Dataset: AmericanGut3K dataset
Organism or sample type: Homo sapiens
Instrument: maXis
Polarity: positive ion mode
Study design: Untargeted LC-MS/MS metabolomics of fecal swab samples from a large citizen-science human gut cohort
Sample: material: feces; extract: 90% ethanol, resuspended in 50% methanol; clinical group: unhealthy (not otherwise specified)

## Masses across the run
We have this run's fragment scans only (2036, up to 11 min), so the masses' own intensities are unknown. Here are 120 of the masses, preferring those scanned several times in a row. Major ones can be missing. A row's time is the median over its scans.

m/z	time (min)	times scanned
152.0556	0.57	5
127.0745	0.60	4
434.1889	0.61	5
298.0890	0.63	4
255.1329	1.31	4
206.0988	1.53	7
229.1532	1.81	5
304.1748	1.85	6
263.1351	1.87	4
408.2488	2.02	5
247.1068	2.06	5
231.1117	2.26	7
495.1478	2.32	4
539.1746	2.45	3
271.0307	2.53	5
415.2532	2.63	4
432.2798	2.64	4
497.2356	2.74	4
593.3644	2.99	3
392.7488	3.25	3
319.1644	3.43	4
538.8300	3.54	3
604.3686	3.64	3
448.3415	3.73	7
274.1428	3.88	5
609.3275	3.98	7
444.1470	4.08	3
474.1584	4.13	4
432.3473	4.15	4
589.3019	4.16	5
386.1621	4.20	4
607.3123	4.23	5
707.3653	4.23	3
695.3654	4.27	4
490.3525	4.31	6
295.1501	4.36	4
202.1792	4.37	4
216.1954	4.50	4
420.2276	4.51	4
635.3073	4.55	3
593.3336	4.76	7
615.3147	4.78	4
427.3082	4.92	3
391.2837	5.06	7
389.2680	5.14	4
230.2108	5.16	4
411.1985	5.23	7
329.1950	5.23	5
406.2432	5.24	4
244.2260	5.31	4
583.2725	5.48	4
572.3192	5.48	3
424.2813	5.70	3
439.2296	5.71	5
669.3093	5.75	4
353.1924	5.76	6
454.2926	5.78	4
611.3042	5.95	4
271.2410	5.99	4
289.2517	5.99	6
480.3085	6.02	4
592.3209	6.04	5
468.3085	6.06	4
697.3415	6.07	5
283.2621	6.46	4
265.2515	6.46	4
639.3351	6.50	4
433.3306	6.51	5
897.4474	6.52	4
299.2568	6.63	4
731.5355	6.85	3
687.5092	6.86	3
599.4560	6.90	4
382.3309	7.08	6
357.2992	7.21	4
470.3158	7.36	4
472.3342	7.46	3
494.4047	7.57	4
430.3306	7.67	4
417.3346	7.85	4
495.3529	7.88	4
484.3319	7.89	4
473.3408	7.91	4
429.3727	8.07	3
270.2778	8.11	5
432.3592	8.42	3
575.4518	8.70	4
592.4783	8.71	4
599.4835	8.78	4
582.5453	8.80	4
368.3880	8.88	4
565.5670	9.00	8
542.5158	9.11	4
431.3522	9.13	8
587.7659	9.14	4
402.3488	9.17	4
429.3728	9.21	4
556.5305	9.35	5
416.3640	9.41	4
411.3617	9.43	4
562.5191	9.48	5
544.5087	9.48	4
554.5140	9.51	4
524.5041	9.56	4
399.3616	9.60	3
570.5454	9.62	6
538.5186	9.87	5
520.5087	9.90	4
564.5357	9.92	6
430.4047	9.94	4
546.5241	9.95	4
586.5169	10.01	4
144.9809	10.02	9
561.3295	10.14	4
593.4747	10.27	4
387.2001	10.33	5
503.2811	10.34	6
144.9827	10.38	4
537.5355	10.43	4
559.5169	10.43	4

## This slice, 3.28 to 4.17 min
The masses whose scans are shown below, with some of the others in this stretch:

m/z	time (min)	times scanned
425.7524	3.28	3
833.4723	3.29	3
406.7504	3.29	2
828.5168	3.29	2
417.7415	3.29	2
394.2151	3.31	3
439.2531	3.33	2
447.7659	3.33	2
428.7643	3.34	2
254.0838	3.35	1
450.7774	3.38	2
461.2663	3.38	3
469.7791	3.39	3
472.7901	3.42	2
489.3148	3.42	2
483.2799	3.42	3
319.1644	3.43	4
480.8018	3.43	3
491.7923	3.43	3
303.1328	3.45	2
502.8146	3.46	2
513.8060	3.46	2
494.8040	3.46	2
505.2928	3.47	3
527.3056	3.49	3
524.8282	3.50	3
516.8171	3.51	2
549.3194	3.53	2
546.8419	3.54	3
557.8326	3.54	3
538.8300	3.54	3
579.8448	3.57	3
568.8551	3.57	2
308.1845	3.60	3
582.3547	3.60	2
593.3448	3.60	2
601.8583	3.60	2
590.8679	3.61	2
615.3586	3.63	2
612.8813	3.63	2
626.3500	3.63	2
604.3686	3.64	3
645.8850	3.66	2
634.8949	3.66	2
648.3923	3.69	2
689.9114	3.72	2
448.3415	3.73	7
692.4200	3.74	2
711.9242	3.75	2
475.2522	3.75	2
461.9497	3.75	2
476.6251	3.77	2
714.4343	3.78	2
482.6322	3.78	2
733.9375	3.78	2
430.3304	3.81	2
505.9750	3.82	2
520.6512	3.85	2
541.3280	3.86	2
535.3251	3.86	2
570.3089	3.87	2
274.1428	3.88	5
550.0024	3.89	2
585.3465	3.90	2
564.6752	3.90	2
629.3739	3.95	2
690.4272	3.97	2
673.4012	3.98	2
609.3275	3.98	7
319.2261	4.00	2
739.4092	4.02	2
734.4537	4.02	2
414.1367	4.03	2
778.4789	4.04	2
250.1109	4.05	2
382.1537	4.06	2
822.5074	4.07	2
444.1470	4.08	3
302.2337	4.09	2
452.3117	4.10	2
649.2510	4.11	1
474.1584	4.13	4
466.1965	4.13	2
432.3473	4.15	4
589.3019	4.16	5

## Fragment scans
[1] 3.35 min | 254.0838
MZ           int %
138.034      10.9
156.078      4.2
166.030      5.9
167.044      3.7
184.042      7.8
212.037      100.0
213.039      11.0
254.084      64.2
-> Mass differences fit C3H6 to 212.037. Candidate ion formulas, none certain: C12H16NO3S+ 0.71. The first would be C12H15NO3S as [M+H]+. If C12H16NO3S+: assigned ions: 212.037 C9H10NO3S+, 184.042 C8H10NO2S+. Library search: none.

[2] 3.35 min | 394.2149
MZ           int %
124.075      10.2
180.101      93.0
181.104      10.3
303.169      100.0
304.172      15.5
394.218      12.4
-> Candidate ion formulas, none certain: C20H32N3O3S+ 0.19. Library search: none.

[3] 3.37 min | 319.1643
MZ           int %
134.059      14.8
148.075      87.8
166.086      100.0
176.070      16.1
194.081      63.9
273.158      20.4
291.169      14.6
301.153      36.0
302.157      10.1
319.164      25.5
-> Ion C17H23N2O4+, likely [M+H]+ of C17H22N2O4; structure open. Estimated probability 0.95.
Peaks:
134.059 C8H8NO+
148.075 C9H10NO+
166.086 C9H12NO2+
176.070 C10H10NO2+
194.081 C10H12NO3+
273.158 C16H21N2O2+ loss of CH2O2
291.169 C16H23N2O3+ loss of CO
301.153 C17H21N2O3+ loss of H2O
319.164 C17H23N2O4+ (precursor)

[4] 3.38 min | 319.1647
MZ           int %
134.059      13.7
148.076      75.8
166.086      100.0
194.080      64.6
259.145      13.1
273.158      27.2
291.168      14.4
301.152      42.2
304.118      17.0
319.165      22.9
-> Ion C17H23N2O4+, likely [M+H]+ of C17H22N2O4; structure open. Estimated probability 0.94.
Peaks:
134.059 C8H8NO+
148.076 C9H10NO+
166.086 C9H12NO2+
194.080 C10H12NO3+
273.158 C16H21N2O2+ loss of CH2O2
291.168 C16H23N2O3+ loss of CO
301.152 C17H21N2O3+ loss of H2O
319.165 C17H23N2O4+ (precursor)

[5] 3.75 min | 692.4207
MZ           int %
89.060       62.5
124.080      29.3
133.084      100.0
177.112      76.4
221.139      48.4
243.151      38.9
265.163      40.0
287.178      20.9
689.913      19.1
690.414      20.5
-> Ion formula probably C34H62NO13+. A better scan would help confirm this. Estimated probability 0.81.
Peaks:
89.060 C4H9O2+
133.084 C6H13O3+
177.112 C8H17O4+
221.139 C10H21O5+
265.163 C12H25O6+
287.178 C22H23+

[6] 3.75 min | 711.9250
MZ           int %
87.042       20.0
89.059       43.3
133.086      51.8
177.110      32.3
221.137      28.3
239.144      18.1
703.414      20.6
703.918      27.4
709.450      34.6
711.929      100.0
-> Low-mass fragments fit 89.059 C4H9O2+. Often a marker: 89.059 (polyethylene glycol unit); isomers are possible. Formula: undetermined. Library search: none.

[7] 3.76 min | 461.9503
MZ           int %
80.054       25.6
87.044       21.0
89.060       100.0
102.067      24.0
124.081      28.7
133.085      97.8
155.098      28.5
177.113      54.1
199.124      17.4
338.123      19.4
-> Low-mass fragments fit 89.060 C4H9O2+, 87.044 C4H7O2+. Often a marker: 89.060 (polyethylene glycol unit); isomers are possible. Formula: undetermined. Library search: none.

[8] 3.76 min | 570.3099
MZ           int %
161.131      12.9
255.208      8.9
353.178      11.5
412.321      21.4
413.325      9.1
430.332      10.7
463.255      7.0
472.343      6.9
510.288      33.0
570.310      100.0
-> Ion C29H48NO8S+, likely [M+H]+ of C29H47NO8S; structure open. A better scan would help confirm this. Estimated probability 0.89.
Peaks:
161.131 C12H17+
255.208 C19H27+
353.178 C19H29O4S+
510.288 C27H44NO6S+ loss of C2H4O2
570.310 C29H48NO8S+ (precursor)

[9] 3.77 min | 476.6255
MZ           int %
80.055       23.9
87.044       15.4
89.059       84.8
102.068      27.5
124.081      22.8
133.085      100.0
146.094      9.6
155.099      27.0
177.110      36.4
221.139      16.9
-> Low-mass fragments fit 89.059 C4H9O2+, 87.044 C4H7O2+. Often a marker: 89.059 (polyethylene glycol unit); isomers are possible. Formula: undetermined. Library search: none.

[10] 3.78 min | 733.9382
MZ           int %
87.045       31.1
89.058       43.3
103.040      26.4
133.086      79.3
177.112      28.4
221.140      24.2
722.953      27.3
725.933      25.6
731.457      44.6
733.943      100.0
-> Low-mass fragments fit 133.086 C6H13O3+, 89.058 C4H9O2+. Often a marker: 133.086 (polyethylene glycol unit), 89.058 (polyethylene glycol unit); isomers are possible. Formula: undetermined. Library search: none.

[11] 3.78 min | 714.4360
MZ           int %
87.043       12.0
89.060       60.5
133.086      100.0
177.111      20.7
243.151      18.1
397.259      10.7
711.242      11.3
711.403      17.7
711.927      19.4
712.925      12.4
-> Low-mass fragments fit 133.086 C6H13O3+, 89.060 C4H9O2+, 87.043 C4H7O2+. Often a marker: 133.086 (polyethylene glycol unit), 89.060 (polyethylene glycol unit); isomers are possible. Formula: undetermined. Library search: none.

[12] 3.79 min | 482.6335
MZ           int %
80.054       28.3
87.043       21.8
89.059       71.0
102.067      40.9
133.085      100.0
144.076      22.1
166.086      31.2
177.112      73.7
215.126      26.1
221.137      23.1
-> Low-mass fragments fit 144.076 C5H10N3O2+, 89.059 C4H9O2+, 87.043 C4H7O2+. Often a marker: 89.059 (polyethylene glycol unit); isomers are possible. Formula: undetermined. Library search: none.

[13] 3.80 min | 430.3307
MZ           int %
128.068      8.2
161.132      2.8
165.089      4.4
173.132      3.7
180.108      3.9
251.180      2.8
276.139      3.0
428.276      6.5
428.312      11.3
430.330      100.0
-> Ion formula probably C27H44NO3+.

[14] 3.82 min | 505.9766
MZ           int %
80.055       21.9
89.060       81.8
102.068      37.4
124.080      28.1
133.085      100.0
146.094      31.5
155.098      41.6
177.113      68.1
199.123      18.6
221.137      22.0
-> Low-mass fragments fit 89.060 C4H9O2+. Often a marker: 89.060 (polyethylene glycol unit); isomers are possible. Formula: undetermined. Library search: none.

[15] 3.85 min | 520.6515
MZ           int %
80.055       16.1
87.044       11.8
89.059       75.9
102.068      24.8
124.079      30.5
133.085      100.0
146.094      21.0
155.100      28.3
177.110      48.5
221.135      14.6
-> Low-mass fragments fit 89.059 C4H9O2+, 87.044 C4H7O2+. Often a marker: 89.059 (polyethylene glycol unit); isomers are possible. Formula: undetermined. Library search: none.

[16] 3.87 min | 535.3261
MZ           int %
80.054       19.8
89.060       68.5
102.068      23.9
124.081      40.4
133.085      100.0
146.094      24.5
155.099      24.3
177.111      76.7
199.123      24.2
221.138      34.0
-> Ion formula probably C30H47O8+. A better scan would help confirm this. Estimated probability 0.79.

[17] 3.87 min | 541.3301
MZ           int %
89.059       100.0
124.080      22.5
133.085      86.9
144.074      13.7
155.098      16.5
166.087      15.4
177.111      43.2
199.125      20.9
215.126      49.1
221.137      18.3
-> Low-mass fragments fit 89.059 C4H9O2+. Often a marker: 89.059 (polyethylene glycol unit); isomers are possible. Formula: undetermined. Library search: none.

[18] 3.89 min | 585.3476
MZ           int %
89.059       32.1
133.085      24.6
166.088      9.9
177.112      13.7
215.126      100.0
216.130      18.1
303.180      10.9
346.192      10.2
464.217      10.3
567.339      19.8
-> Ion C27H53O13+, likely [M+H]+ of C27H52O13; structure open. A better scan would help confirm this. Estimated probability 0.70.
Peaks:
89.059 C4H9O2+
133.085 C6H13O3+
177.112 C8H17O4+
215.126 C11H19O4+
303.180 C15H27O6+
Ranked candidates for C27H52O13 [M+H]+:
C#CCOCCOCCOCCOCCOCCOCCOCCOCCOCCOCCOCCOCCO: 0.24
none of these: 0.76

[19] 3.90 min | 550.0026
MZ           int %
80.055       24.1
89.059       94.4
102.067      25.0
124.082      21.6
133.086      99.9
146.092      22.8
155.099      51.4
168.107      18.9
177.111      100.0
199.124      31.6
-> Low-mass fragments fit 133.086 C6H13O3+, 89.059 C4H9O2+. Often a marker: 133.086 (polyethylene glycol unit), 89.059 (polyethylene glycol unit); isomers are possible. Formula: undetermined. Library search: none.

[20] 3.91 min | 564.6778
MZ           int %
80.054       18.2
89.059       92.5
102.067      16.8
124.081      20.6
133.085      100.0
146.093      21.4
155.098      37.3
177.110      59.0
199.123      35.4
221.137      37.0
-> Low-mass fragments fit 89.059 C4H9O2+. Often a marker: 89.059 (polyethylene glycol unit); isomers are possible. Formula: undetermined. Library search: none.

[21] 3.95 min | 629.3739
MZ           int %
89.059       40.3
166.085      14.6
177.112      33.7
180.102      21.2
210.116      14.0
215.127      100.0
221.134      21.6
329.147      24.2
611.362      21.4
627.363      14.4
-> Ion C29H57O14+, likely [M+H]+ of C29H56O14; structure open. A better scan would help confirm this. Estimated probability 0.71.
Peaks:
89.059 C4H9O2+
177.112 C8H17O4+
215.127 C11H19O4+
611.362 C29H55O13+ loss of H2O
Ranked candidates for C29H56O14 [M+H]+:
C#CCOCCOCCOCCOCCOCCOCCOCCOCCOCCOCCOCCOCCOCCO: 0.31
none of these: 0.69

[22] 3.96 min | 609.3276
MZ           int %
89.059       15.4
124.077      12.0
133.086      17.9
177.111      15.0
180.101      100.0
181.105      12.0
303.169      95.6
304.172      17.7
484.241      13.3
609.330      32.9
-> Ion C33H45N4O7+, likely [M+H]+ of C33H44N4O7; structure open. Estimated probability 0.83.
Peaks:
180.101 C10H14NO2+
303.169 C17H23N2O3+
484.241 C26H34N3O6+
609.330 C33H45N4O7+ (precursor)

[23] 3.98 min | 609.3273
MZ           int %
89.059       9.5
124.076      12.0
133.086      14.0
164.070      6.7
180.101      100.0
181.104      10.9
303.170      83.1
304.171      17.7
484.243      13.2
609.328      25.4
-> Ion C33H45N4O7+, likely [M+H]+ of C33H44N4O7; structure open. Estimated probability 0.84. Likely class: Tetrapyrroles and derivatives.
Peaks:
124.076 C7H10NO+
164.070 C9H10NO2+
180.101 C10H14NO2+
303.170 C17H23N2O3+

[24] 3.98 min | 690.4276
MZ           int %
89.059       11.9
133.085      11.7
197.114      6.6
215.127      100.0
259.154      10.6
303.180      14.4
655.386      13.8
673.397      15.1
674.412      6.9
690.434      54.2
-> Mass differences fit NH3 to 673.397, H2O + NH3 to 655.386. Low-mass fragments fit 89.059 C4H9O2+. Candidate ion formulas, none certain: C35H61N3NaO9+ 0.17. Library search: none.

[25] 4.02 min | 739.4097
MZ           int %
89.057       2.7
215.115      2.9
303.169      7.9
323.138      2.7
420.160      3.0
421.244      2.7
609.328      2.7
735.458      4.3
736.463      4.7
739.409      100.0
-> Ion formula probably C33H64NaO16+. This ion alone may not settle the call.

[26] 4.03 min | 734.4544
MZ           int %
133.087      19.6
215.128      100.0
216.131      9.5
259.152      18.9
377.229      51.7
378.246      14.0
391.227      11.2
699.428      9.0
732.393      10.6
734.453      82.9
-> Ion C33H68NO16+, likely [M+NH4]+ of C33H64O16; structure open. A better scan would help confirm this. Estimated probability 0.85.
Peaks:
215.128 C11H19O4+
259.152 C13H23O5+
377.229 C22H33O5+
378.246 C18H36NO7+
734.453 C33H68NO16+ (precursor)
Ranked candidates for C33H64O16 [M+NH4]+:
O=C(O)CCCCCCCC(=O)OCCOCCOCCOCCOCCOCCOCCOCCOCCOCCOCCOCCO (in silico): 0.16
none of these: 0.84

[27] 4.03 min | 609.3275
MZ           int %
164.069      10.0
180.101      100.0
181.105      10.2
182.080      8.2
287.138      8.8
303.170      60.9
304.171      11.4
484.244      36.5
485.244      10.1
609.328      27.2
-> Ion C33H45N4O7+, likely [M+H]+ of C33H44N4O7; structure open. Estimated probability 0.85. Likely class: Tetrapyrroles and derivatives.
Peaks:
180.101 C10H14NO2+
182.080 C9H12NO3+
287.138 C16H19N2O3+
303.170 C17H23N2O3+
485.244 C30H33N2O4+
609.328 C33H45N4O7+ (precursor)

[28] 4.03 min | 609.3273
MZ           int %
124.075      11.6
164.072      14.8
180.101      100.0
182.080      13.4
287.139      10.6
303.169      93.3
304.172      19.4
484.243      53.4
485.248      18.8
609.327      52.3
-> Ion C33H45N4O7+, likely [M+H]+ of C33H44N4O7; structure open. Estimated probability 0.84. Likely class: Tetrapyrroles and derivatives.
Peaks:
124.075 C7H10NO+
180.101 C10H14NO2+
182.080 C9H12NO3+
303.169 C17H23N2O3+
609.327 C33H45N4O7+ (precursor)

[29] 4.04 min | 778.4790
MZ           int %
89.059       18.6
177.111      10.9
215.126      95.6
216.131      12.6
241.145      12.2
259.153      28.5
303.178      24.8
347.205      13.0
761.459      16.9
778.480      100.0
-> Ion C35H72NO17+, likely [M+NH4]+ of C35H68O17; structure open. A better scan would help confirm this. Estimated probability 0.89.
Peaks:
89.059 C4H9O2+
177.111 C8H17O4+
215.126 C11H19O4+
241.145 C16H19NO+•
259.153 C13H23O5+
303.178 C15H27O6+
347.205 C17H31O7+
778.480 C35H72NO17+ (precursor)
Ranked candidates for C35H68O17 [M+NH4]+:
O=C(O)CCCCCCCC(=O)OCCOCCOCCOCCOCCOCCOCCOCCOCCOCCOCCOCCOCCO (in silico): 0.17
none of these: 0.83

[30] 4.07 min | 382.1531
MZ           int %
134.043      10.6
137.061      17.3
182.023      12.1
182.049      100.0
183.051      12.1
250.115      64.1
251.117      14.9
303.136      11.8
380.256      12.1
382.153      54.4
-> Ion C16H24N5O4S+, likely [M+H]+ of C16H23N5O4S; structure open. Estimated probability 0.75. Likely class: Purine nucleosides.
Peaks:
134.043 C4H8NO4+
182.049 C6H8N5S+
382.153 C16H24N5O4S+ (precursor)
Ranked candidates for C16H23N5O4S [M+H]+:
CSc1nc(NCC=C(C)C)c2ncn(C3OC(CO)C(O)C3O)c2n1: 0.48
C=C(C)CCNc1nc(SC)nc2c1ncn2C1OC(CO)C(O)C1O: 0.05
none of these: 0.47

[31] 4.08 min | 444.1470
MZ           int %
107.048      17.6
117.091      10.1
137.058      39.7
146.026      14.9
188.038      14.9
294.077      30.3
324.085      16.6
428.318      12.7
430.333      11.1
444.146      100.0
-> Low-mass fragments fit 117.091 C6H13O2+. Formula: undetermined. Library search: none.

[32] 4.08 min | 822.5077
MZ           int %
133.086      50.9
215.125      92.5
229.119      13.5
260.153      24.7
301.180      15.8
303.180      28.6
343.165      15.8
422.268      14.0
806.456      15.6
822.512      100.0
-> Low-mass fragments fit 133.086 C6H13O3+. Often a marker: 133.086 (polyethylene glycol unit); isomers are possible. Formula: undetermined. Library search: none.

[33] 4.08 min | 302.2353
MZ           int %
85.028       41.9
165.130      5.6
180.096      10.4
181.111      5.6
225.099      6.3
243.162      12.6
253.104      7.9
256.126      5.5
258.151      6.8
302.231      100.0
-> Mass differences fit C3H9N to 243.162. Low-mass fragments fit 85.028 C4H5O2+. Formula: undetermined. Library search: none.

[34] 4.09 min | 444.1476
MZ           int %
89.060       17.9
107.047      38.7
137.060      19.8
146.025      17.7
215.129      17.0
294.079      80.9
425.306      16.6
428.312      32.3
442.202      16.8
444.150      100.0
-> Low-mass fragments fit 89.060 C4H9O2+. Often a marker: 89.060 (polyethylene glycol unit); isomers are possible. Formula: undetermined. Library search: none.

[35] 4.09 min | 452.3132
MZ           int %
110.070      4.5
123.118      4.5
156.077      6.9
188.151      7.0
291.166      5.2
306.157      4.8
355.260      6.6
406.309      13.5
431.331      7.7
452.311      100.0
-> Ion formula probably C27H43NNaO3+. This ion alone may not settle the call.

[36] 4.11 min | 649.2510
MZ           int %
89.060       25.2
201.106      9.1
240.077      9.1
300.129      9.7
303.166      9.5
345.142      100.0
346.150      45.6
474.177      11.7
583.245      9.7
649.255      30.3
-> Low-mass fragments fit 89.060 C4H9O2+. Often a marker: 89.060 (polyethylene glycol unit); isomers are possible. Formula: undetermined. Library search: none.

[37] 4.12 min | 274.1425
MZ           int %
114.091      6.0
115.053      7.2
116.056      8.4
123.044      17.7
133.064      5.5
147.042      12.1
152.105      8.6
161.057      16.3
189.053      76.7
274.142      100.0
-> The ion is C16H20NO3+. A better scan would help confirm this. Estimated probability 0.97.
Peaks:
114.091 C6H12NO+
115.053 C9H7+
123.044 C7H7O2+
133.064 C9H9O+
189.053 C11H9O3+ loss of C5H11N
274.142 C16H20NO3+ (precursor)

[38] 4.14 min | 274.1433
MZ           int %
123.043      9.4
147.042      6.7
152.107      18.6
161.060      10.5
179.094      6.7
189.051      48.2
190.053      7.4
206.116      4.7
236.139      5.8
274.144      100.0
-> Ion C16H20NO3+, likely [M+H]+ of C16H19NO3; structure open.

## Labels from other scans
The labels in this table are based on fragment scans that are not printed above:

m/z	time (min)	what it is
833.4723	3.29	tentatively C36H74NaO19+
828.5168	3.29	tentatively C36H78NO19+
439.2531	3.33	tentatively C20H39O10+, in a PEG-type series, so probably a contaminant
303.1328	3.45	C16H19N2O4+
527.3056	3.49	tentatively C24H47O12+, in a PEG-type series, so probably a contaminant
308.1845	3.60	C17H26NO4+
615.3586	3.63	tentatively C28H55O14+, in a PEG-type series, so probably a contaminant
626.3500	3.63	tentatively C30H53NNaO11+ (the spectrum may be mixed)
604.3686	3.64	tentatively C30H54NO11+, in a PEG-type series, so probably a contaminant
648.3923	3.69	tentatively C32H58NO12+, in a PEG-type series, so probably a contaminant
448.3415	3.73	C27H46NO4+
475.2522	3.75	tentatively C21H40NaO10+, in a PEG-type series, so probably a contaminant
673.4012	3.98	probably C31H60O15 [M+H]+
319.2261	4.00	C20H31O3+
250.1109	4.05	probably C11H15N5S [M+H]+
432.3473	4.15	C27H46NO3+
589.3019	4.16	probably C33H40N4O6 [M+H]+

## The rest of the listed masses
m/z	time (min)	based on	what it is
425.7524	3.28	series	likely a PEG-type polymer or detergent, one of a series 44.026 Da apart in neutral mass
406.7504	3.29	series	likely a PEG-type polymer or detergent, one of a series 44.026 Da apart in neutral mass
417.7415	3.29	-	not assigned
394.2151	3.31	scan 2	not assigned
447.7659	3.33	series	likely a PEG-type polymer or detergent, one of a series 44.026 Da apart in neutral mass
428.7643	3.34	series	likely a PEG-type polymer or detergent, one of a series 44.026 Da apart in neutral mass
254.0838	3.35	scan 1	not assigned
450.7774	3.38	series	likely a PEG-type polymer or detergent, one of a series 44.026 Da apart in neutral mass
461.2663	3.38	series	likely a PEG-type polymer or detergent, one of a series 44.026 Da apart in neutral mass
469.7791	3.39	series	likely a PEG-type polymer or detergent, one of a series 44.026 Da apart in neutral mass
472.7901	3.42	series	likely a PEG-type polymer or detergent, one of a series 44.026 Da apart in neutral mass
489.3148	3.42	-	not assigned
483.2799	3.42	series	likely a PEG-type polymer or detergent, one of a series 44.026 Da apart in neutral mass
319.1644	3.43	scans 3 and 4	probably C17H22N2O4 [M+H]+
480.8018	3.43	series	likely a PEG-type polymer or detergent, one of a series 44.026 Da apart in neutral mass
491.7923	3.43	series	likely a PEG-type polymer or detergent, one of a series 44.026 Da apart in neutral mass
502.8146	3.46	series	likely a PEG-type polymer or detergent, one of a series 44.026 Da apart in neutral mass
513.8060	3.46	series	likely a PEG-type polymer or detergent, one of a series 44.026 Da apart in neutral mass
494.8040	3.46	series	likely a PEG-type polymer or detergent, one of a series 44.026 Da apart in neutral mass
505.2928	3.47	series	likely a PEG-type polymer or detergent, one of a series 44.026 Da apart in neutral mass
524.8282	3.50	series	likely a PEG-type polymer or detergent, one of a series 44.026 Da apart in neutral mass
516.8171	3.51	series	likely a PEG-type polymer or detergent, one of a series 44.026 Da apart in neutral mass
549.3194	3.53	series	likely a PEG-type polymer or detergent, one of a series 44.026 Da apart in neutral mass
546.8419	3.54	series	likely a PEG-type polymer or detergent, one of a series 44.026 Da apart in neutral mass
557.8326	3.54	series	likely a PEG-type polymer or detergent, one of a series 44.026 Da apart in neutral mass
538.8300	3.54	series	likely a PEG-type polymer or detergent, one of a series 44.026 Da apart in neutral mass
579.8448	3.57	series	likely a PEG-type polymer or detergent, one of a series 44.026 Da apart in neutral mass
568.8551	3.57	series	likely a PEG-type polymer or detergent, one of a series 44.026 Da apart in neutral mass
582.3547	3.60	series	likely a PEG-type polymer or detergent, one of a series 44.026 Da apart in neutral mass
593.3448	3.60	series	likely a PEG-type polymer or detergent, one of a series 44.026 Da apart in neutral mass
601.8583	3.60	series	likely a PEG-type polymer or detergent, one of a series 44.026 Da apart in neutral mass
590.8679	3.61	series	likely a PEG-type polymer or detergent, one of a series 44.026 Da apart in neutral mass
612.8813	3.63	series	likely a PEG-type polymer or detergent, one of a series 44.026 Da apart in neutral mass
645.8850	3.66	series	likely a PEG-type polymer or detergent, one of a series 44.026 Da apart in neutral mass
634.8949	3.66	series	likely a PEG-type polymer or detergent, one of a series 44.026 Da apart in neutral mass
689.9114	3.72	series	likely a PEG-type polymer or detergent, one of a series 44.026 Da apart in neutral mass
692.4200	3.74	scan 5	tentatively C34H62NO13+, in a PEG-type series, so probably a contaminant
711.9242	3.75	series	likely a PEG-type polymer or detergent, one of a series 44.026 Da apart in neutral mass
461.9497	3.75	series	likely a PEG-type polymer or detergent, one of a series 44.026 Da apart in neutral mass
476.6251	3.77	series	likely a PEG-type polymer or detergent, one of a series 44.026 Da apart in neutral mass
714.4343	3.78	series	likely a PEG-type polymer or detergent, one of a series 44.026 Da apart in neutral mass
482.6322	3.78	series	likely a PEG-type polymer or detergent, one of a series 44.026 Da apart in neutral mass
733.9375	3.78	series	likely a PEG-type polymer or detergent, one of a series 44.026 Da apart in neutral mass
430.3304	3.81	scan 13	tentatively C27H44NO3+
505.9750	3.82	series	likely a PEG-type polymer or detergent, one of a series 44.026 Da apart in neutral mass
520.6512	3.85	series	likely a PEG-type polymer or detergent, one of a series 44.026 Da apart in neutral mass
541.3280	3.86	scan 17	not assigned
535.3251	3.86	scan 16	tentatively C30H47O8+, in a PEG-type series, so probably a contaminant
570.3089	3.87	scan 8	probably C29H47NO8S [M+H]+
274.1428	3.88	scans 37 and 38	probably C16H19NO3 [M+H]+
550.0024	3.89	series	likely a PEG-type polymer or detergent, one of a series 44.026 Da apart in neutral mass
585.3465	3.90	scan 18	probably C27H52O13 [M+H]+
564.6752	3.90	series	likely a PEG-type polymer or detergent, one of a series 44.026 Da apart in neutral mass
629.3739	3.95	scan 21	probably C29H56O14 [M+H]+
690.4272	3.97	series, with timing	probably [M+NH4]+ of the molecule that gives 673.4012 (C31H60O15)
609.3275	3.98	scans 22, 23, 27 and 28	probably C33H44N4O7 [M+H]+
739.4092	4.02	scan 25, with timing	probably [M+Na]+ of the molecule that gives 734.4537 (C33H64O16), in a PEG-type series, so probably a contaminant
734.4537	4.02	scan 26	probably C33H64O16 [M+NH4]+, in a PEG-type series, so probably a contaminant
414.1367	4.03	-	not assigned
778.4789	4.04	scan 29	probably C35H68O17 [M+NH4]+, in a PEG-type series, so probably a contaminant
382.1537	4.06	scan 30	probably C16H23N5O4S [M+H]+
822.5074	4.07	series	likely a PEG-type polymer or detergent, one of a series 44.026 Da apart in neutral mass
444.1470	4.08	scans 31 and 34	not assigned
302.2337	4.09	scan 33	not assigned
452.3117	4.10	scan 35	tentatively C27H43NNaO3+
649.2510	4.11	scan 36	not assigned
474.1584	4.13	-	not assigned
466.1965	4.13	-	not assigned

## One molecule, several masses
- At 3.98 min, 2 masses probably come from one molecule, C31H60O15: 673.4012 [M+H]+ and 690.4272 [M+NH4]+.
- At 4.02 min, 2 masses probably come from one molecule, C33H64O16, in a PEG-type series, so probably a contaminant: 734.4537 [M+NH4]+ and 739.4092 [M+Na]+.